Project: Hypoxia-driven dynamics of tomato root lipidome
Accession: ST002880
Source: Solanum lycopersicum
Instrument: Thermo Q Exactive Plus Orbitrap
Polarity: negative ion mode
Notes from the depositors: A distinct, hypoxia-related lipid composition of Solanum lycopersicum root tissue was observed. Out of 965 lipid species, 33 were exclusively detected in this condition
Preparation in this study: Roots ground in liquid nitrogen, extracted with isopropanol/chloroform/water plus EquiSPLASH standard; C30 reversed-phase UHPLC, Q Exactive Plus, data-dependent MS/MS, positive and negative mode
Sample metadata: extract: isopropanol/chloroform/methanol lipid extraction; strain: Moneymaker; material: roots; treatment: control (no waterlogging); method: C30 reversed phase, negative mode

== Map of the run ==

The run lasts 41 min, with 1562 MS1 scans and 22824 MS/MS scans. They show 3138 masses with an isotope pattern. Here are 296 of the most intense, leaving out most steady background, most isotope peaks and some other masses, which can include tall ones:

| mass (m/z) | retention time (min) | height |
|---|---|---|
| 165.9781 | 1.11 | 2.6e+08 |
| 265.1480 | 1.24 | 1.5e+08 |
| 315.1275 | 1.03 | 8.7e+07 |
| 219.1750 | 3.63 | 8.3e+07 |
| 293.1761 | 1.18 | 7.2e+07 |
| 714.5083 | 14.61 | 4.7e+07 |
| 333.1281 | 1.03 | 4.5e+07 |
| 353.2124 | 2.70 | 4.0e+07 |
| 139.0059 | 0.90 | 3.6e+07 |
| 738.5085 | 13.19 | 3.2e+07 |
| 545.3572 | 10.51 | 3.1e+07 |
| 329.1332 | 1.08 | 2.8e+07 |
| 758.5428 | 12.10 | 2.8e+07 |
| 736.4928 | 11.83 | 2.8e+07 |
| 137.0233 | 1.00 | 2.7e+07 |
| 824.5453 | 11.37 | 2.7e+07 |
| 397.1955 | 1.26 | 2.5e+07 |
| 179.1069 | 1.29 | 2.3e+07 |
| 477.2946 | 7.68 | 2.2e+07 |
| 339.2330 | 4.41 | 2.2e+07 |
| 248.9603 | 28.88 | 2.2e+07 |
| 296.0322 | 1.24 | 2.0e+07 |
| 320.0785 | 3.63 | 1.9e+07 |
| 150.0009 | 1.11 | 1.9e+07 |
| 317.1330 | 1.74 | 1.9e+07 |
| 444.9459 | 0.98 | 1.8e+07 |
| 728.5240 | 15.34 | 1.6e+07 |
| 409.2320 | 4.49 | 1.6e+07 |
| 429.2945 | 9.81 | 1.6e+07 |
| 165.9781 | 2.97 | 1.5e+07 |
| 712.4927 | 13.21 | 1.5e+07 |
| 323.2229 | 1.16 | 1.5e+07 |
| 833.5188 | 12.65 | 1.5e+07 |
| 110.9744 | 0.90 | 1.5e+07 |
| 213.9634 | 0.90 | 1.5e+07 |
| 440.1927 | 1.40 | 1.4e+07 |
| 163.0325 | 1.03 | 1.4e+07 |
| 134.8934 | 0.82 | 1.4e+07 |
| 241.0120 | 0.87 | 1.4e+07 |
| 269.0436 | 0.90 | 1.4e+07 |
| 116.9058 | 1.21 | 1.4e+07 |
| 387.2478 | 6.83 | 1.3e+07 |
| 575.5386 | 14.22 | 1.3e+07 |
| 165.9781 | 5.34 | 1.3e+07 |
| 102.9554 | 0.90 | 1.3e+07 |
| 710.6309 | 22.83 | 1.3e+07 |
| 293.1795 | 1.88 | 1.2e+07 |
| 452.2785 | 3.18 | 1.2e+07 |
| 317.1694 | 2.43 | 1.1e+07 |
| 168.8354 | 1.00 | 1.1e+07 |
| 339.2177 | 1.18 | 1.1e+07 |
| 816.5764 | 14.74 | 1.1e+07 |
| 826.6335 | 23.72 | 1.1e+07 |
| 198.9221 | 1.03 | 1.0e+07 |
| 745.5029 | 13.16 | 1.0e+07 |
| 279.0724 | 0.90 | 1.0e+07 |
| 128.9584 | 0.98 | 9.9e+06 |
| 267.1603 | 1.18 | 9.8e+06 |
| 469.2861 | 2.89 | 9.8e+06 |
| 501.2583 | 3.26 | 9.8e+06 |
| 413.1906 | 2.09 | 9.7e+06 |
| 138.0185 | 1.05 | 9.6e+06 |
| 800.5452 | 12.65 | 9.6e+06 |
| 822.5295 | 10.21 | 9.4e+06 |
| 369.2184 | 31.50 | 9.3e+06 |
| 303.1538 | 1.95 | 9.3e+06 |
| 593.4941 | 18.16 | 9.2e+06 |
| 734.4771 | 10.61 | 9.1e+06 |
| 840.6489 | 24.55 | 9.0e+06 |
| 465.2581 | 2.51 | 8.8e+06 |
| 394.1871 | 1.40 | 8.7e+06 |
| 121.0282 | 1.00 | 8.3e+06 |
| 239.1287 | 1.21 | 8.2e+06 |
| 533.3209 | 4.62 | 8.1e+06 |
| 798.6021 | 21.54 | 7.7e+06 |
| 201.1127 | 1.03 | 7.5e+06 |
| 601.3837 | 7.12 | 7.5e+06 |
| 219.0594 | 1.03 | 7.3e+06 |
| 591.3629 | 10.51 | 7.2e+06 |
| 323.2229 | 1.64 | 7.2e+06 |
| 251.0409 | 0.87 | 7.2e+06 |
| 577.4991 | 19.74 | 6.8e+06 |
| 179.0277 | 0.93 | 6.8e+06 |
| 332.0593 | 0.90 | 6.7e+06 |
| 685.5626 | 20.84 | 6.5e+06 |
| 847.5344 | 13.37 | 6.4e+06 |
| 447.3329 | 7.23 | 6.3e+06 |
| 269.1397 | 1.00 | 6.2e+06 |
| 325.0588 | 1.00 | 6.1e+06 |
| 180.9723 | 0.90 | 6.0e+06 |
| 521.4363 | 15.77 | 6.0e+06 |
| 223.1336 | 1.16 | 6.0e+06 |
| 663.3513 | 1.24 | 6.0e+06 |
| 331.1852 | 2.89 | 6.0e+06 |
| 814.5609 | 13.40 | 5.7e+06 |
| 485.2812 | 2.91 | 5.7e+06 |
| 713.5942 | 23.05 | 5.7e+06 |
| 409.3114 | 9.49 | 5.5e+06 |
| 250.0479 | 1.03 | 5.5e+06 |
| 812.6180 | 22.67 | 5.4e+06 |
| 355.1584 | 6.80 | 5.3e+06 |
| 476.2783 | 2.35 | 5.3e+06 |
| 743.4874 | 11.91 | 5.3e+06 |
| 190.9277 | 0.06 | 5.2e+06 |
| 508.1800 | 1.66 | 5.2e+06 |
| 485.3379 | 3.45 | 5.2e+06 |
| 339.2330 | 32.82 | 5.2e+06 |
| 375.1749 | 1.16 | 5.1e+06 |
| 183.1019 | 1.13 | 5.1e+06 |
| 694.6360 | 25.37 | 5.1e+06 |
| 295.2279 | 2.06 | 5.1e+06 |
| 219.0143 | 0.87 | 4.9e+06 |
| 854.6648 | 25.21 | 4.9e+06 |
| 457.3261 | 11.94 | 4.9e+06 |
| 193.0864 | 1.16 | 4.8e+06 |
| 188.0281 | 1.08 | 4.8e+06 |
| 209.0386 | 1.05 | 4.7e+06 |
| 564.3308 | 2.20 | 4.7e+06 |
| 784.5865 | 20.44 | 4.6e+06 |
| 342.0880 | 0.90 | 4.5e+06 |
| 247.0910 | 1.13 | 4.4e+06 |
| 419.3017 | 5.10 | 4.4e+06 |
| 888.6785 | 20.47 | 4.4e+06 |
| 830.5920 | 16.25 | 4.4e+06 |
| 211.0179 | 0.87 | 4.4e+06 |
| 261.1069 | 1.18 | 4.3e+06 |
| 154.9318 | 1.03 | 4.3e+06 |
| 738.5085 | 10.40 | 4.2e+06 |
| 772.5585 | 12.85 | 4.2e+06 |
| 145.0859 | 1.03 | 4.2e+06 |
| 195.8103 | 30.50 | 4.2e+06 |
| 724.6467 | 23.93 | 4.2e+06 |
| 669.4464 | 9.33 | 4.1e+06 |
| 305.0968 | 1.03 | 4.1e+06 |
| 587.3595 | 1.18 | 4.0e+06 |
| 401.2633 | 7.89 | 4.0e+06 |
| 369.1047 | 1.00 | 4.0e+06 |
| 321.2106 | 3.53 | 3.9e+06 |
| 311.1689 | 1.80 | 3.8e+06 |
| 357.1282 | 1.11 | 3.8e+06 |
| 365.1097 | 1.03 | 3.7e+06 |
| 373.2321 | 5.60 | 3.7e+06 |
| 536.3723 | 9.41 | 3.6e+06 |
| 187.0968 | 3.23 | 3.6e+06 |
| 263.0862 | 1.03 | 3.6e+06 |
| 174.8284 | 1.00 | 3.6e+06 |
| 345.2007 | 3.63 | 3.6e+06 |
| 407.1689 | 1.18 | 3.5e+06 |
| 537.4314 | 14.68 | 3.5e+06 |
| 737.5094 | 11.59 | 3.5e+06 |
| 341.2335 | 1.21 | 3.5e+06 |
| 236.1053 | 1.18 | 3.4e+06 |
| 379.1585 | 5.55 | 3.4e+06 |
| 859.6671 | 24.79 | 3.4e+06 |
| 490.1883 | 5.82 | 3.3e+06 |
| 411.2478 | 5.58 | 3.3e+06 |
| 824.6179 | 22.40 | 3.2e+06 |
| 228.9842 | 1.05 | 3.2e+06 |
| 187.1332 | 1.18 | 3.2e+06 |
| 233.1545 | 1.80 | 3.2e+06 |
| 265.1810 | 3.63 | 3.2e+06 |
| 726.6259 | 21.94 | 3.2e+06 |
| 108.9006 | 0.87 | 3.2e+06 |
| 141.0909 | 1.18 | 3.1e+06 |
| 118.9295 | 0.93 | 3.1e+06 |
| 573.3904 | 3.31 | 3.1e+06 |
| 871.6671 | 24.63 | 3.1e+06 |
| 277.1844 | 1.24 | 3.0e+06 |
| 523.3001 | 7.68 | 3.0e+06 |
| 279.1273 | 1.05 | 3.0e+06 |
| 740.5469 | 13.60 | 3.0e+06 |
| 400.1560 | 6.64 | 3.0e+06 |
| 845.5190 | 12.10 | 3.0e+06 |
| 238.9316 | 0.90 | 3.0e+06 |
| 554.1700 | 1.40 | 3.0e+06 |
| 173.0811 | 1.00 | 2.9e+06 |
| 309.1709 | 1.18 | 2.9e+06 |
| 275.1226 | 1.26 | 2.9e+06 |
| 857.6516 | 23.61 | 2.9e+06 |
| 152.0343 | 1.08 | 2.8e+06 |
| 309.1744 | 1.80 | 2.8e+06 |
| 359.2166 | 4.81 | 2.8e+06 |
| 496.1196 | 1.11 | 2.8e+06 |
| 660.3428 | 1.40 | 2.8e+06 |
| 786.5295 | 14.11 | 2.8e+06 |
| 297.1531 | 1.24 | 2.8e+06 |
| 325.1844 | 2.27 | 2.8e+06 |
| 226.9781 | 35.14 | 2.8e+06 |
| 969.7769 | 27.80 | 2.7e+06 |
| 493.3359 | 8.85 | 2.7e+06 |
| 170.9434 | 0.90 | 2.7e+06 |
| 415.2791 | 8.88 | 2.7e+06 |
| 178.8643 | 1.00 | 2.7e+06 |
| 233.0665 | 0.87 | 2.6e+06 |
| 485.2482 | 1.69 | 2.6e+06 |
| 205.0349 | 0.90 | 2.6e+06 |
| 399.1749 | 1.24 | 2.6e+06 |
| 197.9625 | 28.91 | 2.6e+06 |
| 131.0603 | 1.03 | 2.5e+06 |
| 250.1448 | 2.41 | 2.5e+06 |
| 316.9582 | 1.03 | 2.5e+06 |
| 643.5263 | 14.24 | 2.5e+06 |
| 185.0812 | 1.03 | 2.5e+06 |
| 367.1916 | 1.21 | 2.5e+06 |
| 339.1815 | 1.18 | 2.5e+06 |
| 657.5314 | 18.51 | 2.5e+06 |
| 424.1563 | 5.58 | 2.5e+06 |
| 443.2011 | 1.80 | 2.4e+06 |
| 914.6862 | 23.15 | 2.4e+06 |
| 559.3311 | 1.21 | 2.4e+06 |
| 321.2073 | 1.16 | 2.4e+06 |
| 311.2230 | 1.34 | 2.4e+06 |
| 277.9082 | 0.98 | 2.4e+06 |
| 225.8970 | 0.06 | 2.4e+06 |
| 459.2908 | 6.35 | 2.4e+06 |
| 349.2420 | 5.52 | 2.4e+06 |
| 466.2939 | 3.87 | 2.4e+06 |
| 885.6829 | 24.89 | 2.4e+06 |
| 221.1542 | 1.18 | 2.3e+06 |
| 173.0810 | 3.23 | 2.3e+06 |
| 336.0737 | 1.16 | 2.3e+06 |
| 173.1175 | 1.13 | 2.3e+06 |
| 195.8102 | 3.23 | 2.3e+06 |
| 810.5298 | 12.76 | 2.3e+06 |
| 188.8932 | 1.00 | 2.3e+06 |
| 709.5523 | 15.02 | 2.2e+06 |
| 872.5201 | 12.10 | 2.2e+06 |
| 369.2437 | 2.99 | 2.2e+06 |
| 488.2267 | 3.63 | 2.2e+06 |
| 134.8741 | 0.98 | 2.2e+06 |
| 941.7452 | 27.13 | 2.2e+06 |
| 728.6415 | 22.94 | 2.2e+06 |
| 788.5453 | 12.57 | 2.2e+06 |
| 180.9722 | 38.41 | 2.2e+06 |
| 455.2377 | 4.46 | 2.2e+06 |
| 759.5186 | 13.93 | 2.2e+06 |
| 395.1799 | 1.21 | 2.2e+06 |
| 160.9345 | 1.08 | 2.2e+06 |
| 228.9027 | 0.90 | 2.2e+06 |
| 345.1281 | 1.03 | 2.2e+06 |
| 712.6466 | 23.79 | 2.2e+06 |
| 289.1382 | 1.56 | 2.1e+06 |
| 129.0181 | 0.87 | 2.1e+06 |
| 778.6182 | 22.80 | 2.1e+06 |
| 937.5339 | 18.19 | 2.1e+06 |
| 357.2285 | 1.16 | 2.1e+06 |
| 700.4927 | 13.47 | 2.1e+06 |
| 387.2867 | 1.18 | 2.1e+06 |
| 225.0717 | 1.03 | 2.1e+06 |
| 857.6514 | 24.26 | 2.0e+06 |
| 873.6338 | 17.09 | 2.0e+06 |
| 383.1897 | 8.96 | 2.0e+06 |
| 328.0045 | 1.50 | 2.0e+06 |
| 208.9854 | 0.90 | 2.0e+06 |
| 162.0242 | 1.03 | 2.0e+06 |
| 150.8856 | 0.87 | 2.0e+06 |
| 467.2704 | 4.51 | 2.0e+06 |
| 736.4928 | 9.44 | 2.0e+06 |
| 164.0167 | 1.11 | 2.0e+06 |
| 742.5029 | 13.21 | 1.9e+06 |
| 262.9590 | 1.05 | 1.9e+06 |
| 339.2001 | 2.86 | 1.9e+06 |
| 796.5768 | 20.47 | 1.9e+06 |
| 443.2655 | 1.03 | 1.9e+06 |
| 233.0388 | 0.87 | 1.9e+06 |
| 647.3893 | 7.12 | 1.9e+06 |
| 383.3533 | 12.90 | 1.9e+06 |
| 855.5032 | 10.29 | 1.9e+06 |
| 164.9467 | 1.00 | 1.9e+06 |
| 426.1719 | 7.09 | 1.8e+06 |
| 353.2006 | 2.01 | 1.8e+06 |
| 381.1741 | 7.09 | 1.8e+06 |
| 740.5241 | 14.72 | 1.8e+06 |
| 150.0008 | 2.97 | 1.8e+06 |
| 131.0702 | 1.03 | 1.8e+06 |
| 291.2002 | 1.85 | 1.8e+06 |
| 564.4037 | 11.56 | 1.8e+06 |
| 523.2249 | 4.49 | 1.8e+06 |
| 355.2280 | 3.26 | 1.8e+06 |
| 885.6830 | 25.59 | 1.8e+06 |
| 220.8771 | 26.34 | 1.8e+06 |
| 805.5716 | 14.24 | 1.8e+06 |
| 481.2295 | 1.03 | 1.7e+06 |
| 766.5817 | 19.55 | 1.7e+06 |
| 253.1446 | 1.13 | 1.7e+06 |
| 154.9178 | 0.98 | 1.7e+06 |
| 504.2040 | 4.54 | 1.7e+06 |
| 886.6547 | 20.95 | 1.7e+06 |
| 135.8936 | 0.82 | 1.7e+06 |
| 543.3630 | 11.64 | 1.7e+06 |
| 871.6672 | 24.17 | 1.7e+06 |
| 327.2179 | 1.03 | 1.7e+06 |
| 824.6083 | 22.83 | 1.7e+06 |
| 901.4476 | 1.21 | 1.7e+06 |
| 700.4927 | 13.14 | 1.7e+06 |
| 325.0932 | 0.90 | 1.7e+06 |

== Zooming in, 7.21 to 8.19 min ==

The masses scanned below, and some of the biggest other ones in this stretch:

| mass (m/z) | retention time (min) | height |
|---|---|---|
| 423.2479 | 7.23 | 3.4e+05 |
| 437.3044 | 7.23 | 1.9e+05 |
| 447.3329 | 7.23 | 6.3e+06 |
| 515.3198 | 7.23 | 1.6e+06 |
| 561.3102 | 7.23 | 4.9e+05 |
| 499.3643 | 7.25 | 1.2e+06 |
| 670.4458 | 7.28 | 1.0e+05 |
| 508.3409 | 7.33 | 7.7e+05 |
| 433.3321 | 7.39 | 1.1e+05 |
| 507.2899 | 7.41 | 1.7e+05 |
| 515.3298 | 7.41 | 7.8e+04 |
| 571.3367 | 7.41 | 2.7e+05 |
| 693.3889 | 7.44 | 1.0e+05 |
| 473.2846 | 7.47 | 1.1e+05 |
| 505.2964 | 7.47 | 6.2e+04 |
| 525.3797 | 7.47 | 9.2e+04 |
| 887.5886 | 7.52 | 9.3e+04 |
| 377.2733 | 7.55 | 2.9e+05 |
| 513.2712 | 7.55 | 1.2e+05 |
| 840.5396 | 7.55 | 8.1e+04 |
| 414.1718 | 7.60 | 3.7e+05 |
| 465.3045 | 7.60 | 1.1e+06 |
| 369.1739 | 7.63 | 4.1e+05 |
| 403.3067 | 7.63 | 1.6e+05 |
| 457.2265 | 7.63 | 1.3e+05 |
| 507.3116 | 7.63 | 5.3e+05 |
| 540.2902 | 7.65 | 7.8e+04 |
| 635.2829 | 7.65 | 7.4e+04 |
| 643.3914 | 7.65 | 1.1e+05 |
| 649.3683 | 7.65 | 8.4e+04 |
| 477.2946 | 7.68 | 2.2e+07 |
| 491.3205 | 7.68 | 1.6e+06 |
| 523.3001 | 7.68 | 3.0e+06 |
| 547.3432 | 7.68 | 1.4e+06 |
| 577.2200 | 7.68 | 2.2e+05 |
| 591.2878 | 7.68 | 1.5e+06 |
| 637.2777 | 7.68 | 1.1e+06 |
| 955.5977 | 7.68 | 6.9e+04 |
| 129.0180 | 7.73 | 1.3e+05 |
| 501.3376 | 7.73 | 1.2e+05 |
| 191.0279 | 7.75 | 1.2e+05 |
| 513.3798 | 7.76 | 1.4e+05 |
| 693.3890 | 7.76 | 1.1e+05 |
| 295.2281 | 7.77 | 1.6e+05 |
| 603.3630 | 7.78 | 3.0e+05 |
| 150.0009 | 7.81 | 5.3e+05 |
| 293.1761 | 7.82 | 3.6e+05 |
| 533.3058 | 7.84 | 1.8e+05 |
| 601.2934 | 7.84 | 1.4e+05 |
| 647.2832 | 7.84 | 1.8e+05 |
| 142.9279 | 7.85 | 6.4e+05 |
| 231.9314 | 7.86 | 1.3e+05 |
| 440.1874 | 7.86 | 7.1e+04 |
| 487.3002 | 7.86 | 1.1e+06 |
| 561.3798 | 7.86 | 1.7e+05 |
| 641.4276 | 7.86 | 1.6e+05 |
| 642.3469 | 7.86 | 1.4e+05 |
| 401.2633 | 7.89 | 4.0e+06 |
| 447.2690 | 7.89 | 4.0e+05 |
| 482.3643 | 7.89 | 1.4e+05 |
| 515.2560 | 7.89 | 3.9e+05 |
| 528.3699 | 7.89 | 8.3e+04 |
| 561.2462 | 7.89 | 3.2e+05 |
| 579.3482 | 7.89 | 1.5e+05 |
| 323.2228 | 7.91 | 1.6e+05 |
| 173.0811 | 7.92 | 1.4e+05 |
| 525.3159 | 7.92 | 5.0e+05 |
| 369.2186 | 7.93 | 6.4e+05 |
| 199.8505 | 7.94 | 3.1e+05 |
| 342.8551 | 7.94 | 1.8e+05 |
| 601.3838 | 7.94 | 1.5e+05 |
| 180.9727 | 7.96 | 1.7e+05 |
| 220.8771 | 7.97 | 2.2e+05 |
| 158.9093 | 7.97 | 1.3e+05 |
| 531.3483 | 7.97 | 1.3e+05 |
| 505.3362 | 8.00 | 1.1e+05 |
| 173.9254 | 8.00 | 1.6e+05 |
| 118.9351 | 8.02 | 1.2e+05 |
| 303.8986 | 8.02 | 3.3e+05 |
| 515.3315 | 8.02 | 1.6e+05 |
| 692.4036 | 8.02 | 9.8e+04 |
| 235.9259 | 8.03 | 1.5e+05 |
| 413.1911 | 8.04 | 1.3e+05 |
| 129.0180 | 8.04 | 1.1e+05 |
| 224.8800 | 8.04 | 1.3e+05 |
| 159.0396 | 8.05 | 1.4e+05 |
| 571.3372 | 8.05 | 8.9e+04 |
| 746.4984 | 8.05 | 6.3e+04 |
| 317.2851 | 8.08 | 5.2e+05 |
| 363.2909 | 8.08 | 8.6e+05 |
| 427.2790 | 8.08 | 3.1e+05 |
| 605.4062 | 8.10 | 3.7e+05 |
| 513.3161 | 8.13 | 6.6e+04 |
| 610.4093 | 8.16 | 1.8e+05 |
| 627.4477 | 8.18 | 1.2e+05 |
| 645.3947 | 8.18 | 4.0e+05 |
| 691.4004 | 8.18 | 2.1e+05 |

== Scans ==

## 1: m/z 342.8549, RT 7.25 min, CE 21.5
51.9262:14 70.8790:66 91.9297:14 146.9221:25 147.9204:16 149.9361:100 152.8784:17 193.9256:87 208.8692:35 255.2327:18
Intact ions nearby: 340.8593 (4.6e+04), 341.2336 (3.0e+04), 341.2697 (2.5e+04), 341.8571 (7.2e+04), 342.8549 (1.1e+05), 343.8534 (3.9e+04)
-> Likely inorganic or metal-containing ion.

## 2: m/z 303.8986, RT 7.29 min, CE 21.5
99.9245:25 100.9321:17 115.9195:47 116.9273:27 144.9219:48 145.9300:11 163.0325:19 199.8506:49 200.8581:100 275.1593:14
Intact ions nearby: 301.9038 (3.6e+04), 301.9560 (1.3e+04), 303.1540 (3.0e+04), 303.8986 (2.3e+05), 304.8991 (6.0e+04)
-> Likely inorganic or metal-containing ion.

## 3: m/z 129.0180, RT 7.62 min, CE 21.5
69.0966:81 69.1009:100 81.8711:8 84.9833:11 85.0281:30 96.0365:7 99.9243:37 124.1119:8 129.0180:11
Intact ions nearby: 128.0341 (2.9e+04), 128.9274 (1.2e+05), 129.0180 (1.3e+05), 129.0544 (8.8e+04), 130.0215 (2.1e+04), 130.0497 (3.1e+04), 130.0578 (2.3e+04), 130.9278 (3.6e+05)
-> Likely inorganic or metal-containing ion. A better scan would help confirm this. The spectrum may be mixed.

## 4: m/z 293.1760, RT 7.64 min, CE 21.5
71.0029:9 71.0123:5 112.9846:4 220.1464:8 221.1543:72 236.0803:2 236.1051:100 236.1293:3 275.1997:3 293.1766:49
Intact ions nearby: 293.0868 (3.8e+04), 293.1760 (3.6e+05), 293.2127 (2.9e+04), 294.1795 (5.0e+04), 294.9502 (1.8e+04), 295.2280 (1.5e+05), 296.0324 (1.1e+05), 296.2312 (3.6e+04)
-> Likely formula C17H26O4 ([M-H]-, ion C17H25O4-).
Chance of each structure for C17H26O4 [M-H]-: CC(C)(C)C1=CC(O)(CCC(=O)O)C=C(C(C)(C)C)C1=O, p=0.36; CCOC(=O)C1=CC(O)(C(C)(C)C)C(=O)C(C(C)(C)C)=C1, p=0.04; (3,5-ditert-butyl-4-hydroxyphenyl) 3-hydroxypropanoate, CC(C)(C)c1cc(OC(=O)CCO)cc(C(C)(C)C)c1O, p=0.04; other, p=0.56
Fragment ions: 221.1543 C14H21O2- (C3H4O2 lost); 236.1051 C13H16O4-•; 293.1766 C17H25O4- precursor

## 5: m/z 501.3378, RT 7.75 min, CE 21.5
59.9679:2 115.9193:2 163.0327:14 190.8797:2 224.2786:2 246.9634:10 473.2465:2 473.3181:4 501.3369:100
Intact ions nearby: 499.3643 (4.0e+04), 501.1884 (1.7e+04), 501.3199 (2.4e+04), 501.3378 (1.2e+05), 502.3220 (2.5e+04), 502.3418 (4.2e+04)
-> Ion formula probably C34H45O3-. Another ion of the same compound would help confirm this.

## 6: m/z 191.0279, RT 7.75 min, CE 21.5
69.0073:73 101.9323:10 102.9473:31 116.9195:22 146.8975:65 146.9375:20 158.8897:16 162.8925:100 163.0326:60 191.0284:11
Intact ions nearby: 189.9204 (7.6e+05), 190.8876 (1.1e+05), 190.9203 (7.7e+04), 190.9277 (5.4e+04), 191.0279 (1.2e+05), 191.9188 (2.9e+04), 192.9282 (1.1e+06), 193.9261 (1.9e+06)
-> Likely inorganic or metal-containing ion. The spectrum may be mixed.

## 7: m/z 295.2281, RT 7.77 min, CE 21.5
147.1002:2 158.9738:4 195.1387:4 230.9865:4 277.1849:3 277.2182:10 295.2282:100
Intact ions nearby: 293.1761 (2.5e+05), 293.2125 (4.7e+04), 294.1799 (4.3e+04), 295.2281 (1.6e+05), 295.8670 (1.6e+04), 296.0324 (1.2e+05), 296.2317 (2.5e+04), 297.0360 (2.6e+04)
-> Ion formula C18H31O3-; adduct and structure open.
Fragment ions: 195.1387 C12H19O2-; 277.2182 C18H29O2- (H2O lost); 295.2282 C18H31O3- precursor

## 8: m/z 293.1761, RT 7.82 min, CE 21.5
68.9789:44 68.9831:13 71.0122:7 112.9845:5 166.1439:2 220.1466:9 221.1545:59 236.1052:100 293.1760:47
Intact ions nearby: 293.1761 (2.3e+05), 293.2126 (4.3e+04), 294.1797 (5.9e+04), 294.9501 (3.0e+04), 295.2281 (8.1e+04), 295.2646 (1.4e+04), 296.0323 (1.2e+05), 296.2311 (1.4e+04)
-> Likely formula C17H26O4 ([M-H]-, ion C17H25O4-).
Chance of each structure for C17H26O4 [M-H]-: CC(C)(C)C1=CC(O)(CCC(=O)O)C=C(C(C)(C)C)C1=O, p=0.36; CCOC(=O)C1=CC(O)(C(C)(C)C)C(=O)C(C(C)(C)C)=C1, p=0.04; (3,5-ditert-butyl-4-hydroxyphenyl) 3-hydroxypropanoate, CC(C)(C)c1cc(OC(=O)CCO)cc(C(C)(C)C)c1O, p=0.04; other, p=0.56
Fragment ions: 221.1545 C14H21O2- (C3H4O2 lost); 236.1052 C13H16O4-•; 293.1760 C17H25O4- precursor

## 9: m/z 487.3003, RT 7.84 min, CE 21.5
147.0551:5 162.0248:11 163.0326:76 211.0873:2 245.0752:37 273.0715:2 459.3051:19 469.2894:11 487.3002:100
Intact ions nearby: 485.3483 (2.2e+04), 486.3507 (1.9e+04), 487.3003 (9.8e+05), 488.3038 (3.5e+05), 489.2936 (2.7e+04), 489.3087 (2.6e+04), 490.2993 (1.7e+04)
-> Losses from the precursor: H2O to 469.2894, CO to 459.3051. Formula: undetermined. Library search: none.

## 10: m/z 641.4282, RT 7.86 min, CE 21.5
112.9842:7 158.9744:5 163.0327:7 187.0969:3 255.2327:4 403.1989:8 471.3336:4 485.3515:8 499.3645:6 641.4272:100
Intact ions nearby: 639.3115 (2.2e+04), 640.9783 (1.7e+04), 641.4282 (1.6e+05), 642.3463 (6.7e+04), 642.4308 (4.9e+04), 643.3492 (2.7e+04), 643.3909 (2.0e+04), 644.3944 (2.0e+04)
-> Ion formula probably C35H61O10-. A better scan would help confirm this.

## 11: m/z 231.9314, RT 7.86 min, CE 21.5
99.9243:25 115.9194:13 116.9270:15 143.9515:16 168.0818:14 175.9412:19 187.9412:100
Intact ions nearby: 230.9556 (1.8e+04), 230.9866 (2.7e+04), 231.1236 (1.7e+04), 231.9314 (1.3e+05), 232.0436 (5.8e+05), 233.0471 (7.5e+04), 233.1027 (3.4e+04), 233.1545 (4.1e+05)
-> Likely inorganic or metal-containing ion. The spectrum may be mixed.

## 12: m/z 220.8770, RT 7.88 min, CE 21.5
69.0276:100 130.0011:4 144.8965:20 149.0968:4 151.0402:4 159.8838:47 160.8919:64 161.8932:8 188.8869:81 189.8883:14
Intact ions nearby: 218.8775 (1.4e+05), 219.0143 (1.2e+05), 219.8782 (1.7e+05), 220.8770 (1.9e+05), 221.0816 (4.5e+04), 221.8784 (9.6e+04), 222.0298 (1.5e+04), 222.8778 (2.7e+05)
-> Likely inorganic or metal-containing ion.

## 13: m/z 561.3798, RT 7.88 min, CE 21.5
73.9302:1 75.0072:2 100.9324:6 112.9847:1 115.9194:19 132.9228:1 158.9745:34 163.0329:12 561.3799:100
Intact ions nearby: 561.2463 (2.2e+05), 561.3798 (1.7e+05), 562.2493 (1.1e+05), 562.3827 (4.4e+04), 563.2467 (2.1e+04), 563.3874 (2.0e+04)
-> Ion formula probably C33H53O7-. A better scan would help confirm this. The spectrum may be mixed.

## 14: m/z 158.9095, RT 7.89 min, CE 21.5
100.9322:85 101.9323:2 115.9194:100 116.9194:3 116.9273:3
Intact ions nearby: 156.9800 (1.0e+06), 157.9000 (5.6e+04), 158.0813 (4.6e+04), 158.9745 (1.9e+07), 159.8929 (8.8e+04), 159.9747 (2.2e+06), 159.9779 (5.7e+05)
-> Likely inorganic or metal-containing ion. The spectrum may be mixed.

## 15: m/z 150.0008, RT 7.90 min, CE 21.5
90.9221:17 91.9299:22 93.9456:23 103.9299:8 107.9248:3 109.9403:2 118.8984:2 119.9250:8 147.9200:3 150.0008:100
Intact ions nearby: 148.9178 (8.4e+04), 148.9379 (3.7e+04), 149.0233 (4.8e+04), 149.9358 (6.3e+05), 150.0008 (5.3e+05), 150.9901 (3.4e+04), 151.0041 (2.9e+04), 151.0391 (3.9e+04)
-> Likely inorganic or metal-containing ion. The spectrum may be mixed.

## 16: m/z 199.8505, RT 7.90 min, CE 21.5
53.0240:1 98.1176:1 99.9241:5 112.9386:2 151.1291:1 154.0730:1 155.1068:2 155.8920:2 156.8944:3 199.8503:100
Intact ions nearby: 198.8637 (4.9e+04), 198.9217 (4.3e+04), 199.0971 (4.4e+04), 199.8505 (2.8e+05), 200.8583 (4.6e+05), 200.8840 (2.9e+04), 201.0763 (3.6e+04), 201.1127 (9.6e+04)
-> Likely inorganic or metal-containing ion.

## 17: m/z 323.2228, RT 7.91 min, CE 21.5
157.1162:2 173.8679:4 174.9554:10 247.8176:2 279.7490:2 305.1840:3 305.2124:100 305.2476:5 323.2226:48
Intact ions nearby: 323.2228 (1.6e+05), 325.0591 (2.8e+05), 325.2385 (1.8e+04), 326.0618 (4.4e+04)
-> Ion formula C19H31O4-; adduct and structure open.
Fragment ions: 305.2124 C19H29O3- (H2O lost); 323.2226 C19H31O4- precursor

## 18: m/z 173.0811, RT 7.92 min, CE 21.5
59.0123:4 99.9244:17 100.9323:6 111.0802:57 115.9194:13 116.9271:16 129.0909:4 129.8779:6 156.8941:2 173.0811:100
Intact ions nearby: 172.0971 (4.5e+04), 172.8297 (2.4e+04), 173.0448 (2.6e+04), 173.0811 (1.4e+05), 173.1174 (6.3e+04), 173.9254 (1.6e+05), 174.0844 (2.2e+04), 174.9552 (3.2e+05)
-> Likely inorganic or metal-containing ion. A better scan would help confirm this.

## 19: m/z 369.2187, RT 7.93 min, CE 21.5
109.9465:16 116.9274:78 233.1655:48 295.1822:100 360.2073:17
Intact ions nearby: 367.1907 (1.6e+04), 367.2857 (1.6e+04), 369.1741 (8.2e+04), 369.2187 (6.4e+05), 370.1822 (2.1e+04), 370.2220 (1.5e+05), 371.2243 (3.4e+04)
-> Ion formula probably C22H29N2O3-.
Fragment ions: 233.1655 C14H21N2O-; 295.1822 C19H23N2O- (C3H6O2 lost)

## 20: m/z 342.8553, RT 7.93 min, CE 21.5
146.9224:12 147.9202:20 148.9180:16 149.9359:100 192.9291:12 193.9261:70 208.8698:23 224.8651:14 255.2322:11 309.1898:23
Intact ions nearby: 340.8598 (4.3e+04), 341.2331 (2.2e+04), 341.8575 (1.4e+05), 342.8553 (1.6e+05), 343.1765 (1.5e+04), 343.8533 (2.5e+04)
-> Likely inorganic or metal-containing ion.

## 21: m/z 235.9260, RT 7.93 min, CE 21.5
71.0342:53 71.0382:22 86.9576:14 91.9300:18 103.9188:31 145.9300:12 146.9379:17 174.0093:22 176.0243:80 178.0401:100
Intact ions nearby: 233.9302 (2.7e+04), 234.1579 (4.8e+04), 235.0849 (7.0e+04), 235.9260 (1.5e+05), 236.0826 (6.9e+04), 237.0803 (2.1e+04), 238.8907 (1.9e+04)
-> Likely inorganic or metal-containing ion. A better scan would help confirm this.

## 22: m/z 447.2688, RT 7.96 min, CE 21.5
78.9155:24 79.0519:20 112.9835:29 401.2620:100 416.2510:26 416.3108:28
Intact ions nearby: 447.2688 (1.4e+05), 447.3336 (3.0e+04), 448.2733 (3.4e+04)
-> Losses from the precursor: CH2O2 to 401.2620. Tentative formulas, best first: C25H39N2O3S- 0.36. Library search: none.

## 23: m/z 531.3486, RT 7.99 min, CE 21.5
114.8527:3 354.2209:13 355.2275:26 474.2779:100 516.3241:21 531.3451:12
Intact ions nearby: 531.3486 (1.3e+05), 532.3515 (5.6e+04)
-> Tentative formulas, best first: C35H47O4- 0.86. If right, neutral C35H48O4, [M-H]-. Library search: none.

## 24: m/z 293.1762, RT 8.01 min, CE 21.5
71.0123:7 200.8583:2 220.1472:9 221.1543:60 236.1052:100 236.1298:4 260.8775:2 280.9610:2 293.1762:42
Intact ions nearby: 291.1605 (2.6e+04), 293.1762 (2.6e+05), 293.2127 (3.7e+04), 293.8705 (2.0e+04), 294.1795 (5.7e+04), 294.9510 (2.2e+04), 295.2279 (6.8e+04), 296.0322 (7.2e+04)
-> Ion formula C17H25O4-; adduct and structure open.
Fragment ions: 221.1543 C14H21O2- (C3H4O2 lost); 236.1052 C13H16O4-•; 293.1762 C17H25O4- precursor

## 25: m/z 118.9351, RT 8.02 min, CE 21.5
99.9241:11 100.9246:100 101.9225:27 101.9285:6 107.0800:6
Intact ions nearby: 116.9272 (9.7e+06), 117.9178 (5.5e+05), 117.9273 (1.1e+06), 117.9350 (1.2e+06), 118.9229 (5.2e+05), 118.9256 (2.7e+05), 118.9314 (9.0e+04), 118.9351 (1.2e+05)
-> Likely inorganic or metal-containing ion. A better scan would help confirm this. The spectrum may be mixed.

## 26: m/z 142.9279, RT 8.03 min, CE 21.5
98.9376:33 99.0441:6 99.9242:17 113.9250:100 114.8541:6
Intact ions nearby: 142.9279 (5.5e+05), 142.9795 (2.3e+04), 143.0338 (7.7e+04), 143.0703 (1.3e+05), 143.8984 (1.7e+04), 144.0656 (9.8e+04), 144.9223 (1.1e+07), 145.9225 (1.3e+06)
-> Likely inorganic or metal-containing ion.

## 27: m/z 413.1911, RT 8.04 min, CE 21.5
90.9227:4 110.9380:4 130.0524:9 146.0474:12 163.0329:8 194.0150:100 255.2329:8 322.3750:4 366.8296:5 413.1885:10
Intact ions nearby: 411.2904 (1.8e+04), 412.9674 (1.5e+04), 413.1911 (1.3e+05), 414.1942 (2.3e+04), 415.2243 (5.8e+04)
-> Likely formula C23H30N2O3S ([M-H]-, ion C23H29N2O3S-).
Chance of each structure for C23H30N2O3S [M-H]-: Cc1ccc2nc(S(=O)(=O)Cc3cc(C(C)(C)C)c(O)c(C(C)(C)C)c3)[nH]c2c1 (in silico), p=0.15; other, p=0.85
Fragment ions: 163.0329 C8H7N2S-; 194.0150 C8H6N2O2S-•; 413.1885 C23H29N2O3S- precursor

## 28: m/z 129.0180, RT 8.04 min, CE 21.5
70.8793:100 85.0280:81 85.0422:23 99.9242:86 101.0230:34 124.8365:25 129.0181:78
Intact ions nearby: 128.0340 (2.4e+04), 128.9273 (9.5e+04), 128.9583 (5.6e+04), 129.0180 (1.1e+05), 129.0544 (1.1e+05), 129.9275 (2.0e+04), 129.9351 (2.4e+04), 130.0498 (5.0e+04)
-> Likely inorganic or metal-containing ion. The spectrum may be mixed.

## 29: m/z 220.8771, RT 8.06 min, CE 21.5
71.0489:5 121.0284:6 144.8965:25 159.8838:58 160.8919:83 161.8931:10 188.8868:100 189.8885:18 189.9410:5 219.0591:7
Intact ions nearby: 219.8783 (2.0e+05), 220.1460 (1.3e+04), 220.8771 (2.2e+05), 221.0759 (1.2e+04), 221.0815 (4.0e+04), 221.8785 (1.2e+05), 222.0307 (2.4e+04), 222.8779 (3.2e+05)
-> Likely inorganic or metal-containing ion.

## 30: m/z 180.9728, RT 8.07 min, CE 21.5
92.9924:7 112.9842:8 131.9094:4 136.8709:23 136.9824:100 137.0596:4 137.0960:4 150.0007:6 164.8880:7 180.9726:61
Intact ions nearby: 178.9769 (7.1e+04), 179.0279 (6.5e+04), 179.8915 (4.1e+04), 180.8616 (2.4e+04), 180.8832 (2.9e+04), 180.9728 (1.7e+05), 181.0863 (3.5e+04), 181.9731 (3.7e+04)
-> Likely inorganic or metal-containing ion.

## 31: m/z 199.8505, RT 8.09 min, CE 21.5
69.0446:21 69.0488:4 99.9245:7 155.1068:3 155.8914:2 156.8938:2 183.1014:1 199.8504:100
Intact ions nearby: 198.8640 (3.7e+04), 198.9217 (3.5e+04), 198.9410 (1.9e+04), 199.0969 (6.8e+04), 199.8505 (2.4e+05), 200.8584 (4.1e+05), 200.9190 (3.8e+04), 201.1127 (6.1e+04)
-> Likely inorganic or metal-containing ion. A better scan would help confirm this.

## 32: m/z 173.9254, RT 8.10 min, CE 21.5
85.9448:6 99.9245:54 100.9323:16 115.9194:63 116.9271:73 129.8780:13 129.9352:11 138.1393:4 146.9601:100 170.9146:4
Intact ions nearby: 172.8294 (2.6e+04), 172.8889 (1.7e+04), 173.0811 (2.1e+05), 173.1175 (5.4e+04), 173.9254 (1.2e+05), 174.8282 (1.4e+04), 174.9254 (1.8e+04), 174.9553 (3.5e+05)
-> Likely inorganic or metal-containing ion.

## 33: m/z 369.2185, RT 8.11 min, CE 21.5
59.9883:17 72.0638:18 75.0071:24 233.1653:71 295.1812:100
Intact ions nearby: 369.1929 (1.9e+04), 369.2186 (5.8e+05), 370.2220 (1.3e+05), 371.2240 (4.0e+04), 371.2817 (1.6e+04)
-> Ion formula probably C22H29N2O3-. A better scan would help confirm this.
Fragment ions: 233.1653 C14H21N2O-; 295.1812 C19H23N2O- (C3H6O2 lost)

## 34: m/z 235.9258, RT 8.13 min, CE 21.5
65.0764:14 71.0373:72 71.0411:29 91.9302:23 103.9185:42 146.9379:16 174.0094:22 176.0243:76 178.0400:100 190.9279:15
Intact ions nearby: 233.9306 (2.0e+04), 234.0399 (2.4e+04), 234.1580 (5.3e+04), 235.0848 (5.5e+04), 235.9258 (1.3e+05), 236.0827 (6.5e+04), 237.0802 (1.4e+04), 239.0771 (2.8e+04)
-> Likely inorganic or metal-containing ion. A better scan would help confirm this.

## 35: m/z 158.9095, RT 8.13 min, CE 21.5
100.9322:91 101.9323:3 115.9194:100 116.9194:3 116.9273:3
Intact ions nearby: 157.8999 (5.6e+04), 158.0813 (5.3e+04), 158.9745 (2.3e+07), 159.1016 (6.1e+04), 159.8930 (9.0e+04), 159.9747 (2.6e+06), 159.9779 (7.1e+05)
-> Likely inorganic or metal-containing ion. The spectrum may be mixed.

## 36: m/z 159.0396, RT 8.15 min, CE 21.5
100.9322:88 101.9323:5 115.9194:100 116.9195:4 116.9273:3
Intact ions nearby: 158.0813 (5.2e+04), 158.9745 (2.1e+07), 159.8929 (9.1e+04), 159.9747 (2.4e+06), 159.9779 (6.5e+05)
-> Likely inorganic or metal-containing ion. The spectrum may be mixed.

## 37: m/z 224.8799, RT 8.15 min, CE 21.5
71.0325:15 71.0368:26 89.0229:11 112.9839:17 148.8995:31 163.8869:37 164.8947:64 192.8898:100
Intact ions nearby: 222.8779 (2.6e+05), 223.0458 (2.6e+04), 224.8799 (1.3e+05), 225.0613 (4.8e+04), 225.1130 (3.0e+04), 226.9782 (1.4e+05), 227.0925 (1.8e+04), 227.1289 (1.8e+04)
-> Likely inorganic or metal-containing ion.

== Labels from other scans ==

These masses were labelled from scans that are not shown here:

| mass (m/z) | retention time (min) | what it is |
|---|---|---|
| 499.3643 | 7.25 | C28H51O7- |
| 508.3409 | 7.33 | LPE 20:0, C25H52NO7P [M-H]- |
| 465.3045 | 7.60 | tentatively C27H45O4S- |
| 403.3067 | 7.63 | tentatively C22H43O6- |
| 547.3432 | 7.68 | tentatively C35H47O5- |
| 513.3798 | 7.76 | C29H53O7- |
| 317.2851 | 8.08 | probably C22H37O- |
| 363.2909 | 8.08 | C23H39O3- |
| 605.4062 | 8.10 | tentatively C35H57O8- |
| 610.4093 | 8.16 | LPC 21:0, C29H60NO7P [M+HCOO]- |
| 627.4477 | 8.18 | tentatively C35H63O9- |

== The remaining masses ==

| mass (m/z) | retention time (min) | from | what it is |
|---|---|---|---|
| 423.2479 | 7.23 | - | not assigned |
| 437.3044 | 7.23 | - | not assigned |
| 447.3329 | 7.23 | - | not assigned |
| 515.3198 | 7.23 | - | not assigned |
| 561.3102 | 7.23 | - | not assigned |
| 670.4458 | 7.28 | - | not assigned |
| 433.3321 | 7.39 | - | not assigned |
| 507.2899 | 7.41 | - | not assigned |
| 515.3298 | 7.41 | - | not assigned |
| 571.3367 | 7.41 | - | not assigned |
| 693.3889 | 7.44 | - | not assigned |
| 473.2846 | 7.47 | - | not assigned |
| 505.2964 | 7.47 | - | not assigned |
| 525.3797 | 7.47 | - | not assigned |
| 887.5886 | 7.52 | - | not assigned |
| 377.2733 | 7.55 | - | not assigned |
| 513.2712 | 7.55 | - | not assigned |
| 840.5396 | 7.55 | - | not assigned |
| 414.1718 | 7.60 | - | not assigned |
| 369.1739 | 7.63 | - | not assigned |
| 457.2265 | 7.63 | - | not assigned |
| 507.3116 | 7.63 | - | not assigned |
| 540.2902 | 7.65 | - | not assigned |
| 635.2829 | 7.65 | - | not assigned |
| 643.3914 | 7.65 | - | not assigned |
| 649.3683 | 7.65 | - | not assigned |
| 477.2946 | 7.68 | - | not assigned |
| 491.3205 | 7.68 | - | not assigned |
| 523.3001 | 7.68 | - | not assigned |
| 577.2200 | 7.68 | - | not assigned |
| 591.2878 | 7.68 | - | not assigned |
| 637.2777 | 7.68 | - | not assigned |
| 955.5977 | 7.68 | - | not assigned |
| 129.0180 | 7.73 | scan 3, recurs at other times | probably an inorganic or metal-containing ion (perhaps background, or a peak's tail) |
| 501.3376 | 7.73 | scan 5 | tentatively C34H45O3- |
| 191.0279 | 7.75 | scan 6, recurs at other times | probably an inorganic or metal-containing ion (perhaps background, or a peak's tail) |
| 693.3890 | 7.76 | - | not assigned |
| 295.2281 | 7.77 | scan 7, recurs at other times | C18H31O3- (perhaps background, or a peak's tail) |
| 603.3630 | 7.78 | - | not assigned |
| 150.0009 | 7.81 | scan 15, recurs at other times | probably an inorganic or metal-containing ion (perhaps background, or a peak's tail) |
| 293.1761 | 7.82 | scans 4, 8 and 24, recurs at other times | probably C17H26O4 [M-H]- (perhaps background, or a peak's tail) |
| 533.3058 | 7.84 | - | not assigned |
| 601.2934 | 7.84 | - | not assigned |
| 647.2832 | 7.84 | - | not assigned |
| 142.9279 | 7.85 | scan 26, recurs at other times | probably an inorganic or metal-containing ion (perhaps background, or a peak's tail) |
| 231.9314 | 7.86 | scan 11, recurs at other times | probably an inorganic or metal-containing ion (perhaps background, or a peak's tail) |
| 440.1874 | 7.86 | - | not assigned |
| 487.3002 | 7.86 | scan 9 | not assigned |
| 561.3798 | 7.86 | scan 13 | tentatively C33H53O7- (the spectrum may be mixed) |
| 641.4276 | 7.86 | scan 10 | tentatively C35H61O10- |
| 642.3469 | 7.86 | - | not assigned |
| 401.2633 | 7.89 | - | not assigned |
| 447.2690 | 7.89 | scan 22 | not assigned |
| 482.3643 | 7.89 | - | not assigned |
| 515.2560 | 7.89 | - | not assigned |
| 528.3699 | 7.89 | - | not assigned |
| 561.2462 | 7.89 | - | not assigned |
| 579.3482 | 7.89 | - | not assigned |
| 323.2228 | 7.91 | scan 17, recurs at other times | C19H31O4- (perhaps background, or a peak's tail) |
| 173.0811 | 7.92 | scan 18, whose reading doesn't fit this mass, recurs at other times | not assigned (perhaps background, or a peak's tail) |
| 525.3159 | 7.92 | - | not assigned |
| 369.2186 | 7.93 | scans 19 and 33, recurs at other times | tentatively C22H29N2O3- (perhaps background, or a peak's tail) |
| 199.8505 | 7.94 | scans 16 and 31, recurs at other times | probably an inorganic or metal-containing ion (perhaps background, or a peak's tail) |
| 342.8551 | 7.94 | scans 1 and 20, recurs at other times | probably an inorganic or metal-containing ion (perhaps background, or a peak's tail) |
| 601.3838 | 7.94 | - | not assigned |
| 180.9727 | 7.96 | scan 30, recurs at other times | probably an inorganic or metal-containing ion (perhaps background, or a peak's tail) |
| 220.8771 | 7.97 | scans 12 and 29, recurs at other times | probably an inorganic or metal-containing ion (perhaps background, or a peak's tail) |
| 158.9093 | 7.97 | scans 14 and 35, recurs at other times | probably an inorganic or metal-containing ion (perhaps background, or a peak's tail) |
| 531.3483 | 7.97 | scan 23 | not assigned |
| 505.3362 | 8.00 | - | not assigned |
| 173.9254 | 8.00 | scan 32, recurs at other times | probably an inorganic or metal-containing ion (perhaps background, or a peak's tail) |
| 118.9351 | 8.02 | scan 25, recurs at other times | probably an inorganic or metal-containing ion (perhaps background, or a peak's tail) |
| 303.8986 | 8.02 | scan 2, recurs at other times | probably an inorganic or metal-containing ion (perhaps background, or a peak's tail) |
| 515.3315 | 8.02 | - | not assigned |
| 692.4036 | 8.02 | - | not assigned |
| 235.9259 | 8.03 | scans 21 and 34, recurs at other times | probably an inorganic or metal-containing ion (perhaps background, or a peak's tail) |
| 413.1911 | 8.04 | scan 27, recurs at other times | probably C23H30N2O3S [M-H]- (perhaps background, or a peak's tail) |
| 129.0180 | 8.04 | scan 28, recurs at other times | probably an inorganic or metal-containing ion (perhaps background, or a peak's tail) |
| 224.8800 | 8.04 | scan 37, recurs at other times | probably an inorganic or metal-containing ion (perhaps background, or a peak's tail) |
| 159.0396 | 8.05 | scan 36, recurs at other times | probably an inorganic or metal-containing ion (perhaps background, or a peak's tail) |
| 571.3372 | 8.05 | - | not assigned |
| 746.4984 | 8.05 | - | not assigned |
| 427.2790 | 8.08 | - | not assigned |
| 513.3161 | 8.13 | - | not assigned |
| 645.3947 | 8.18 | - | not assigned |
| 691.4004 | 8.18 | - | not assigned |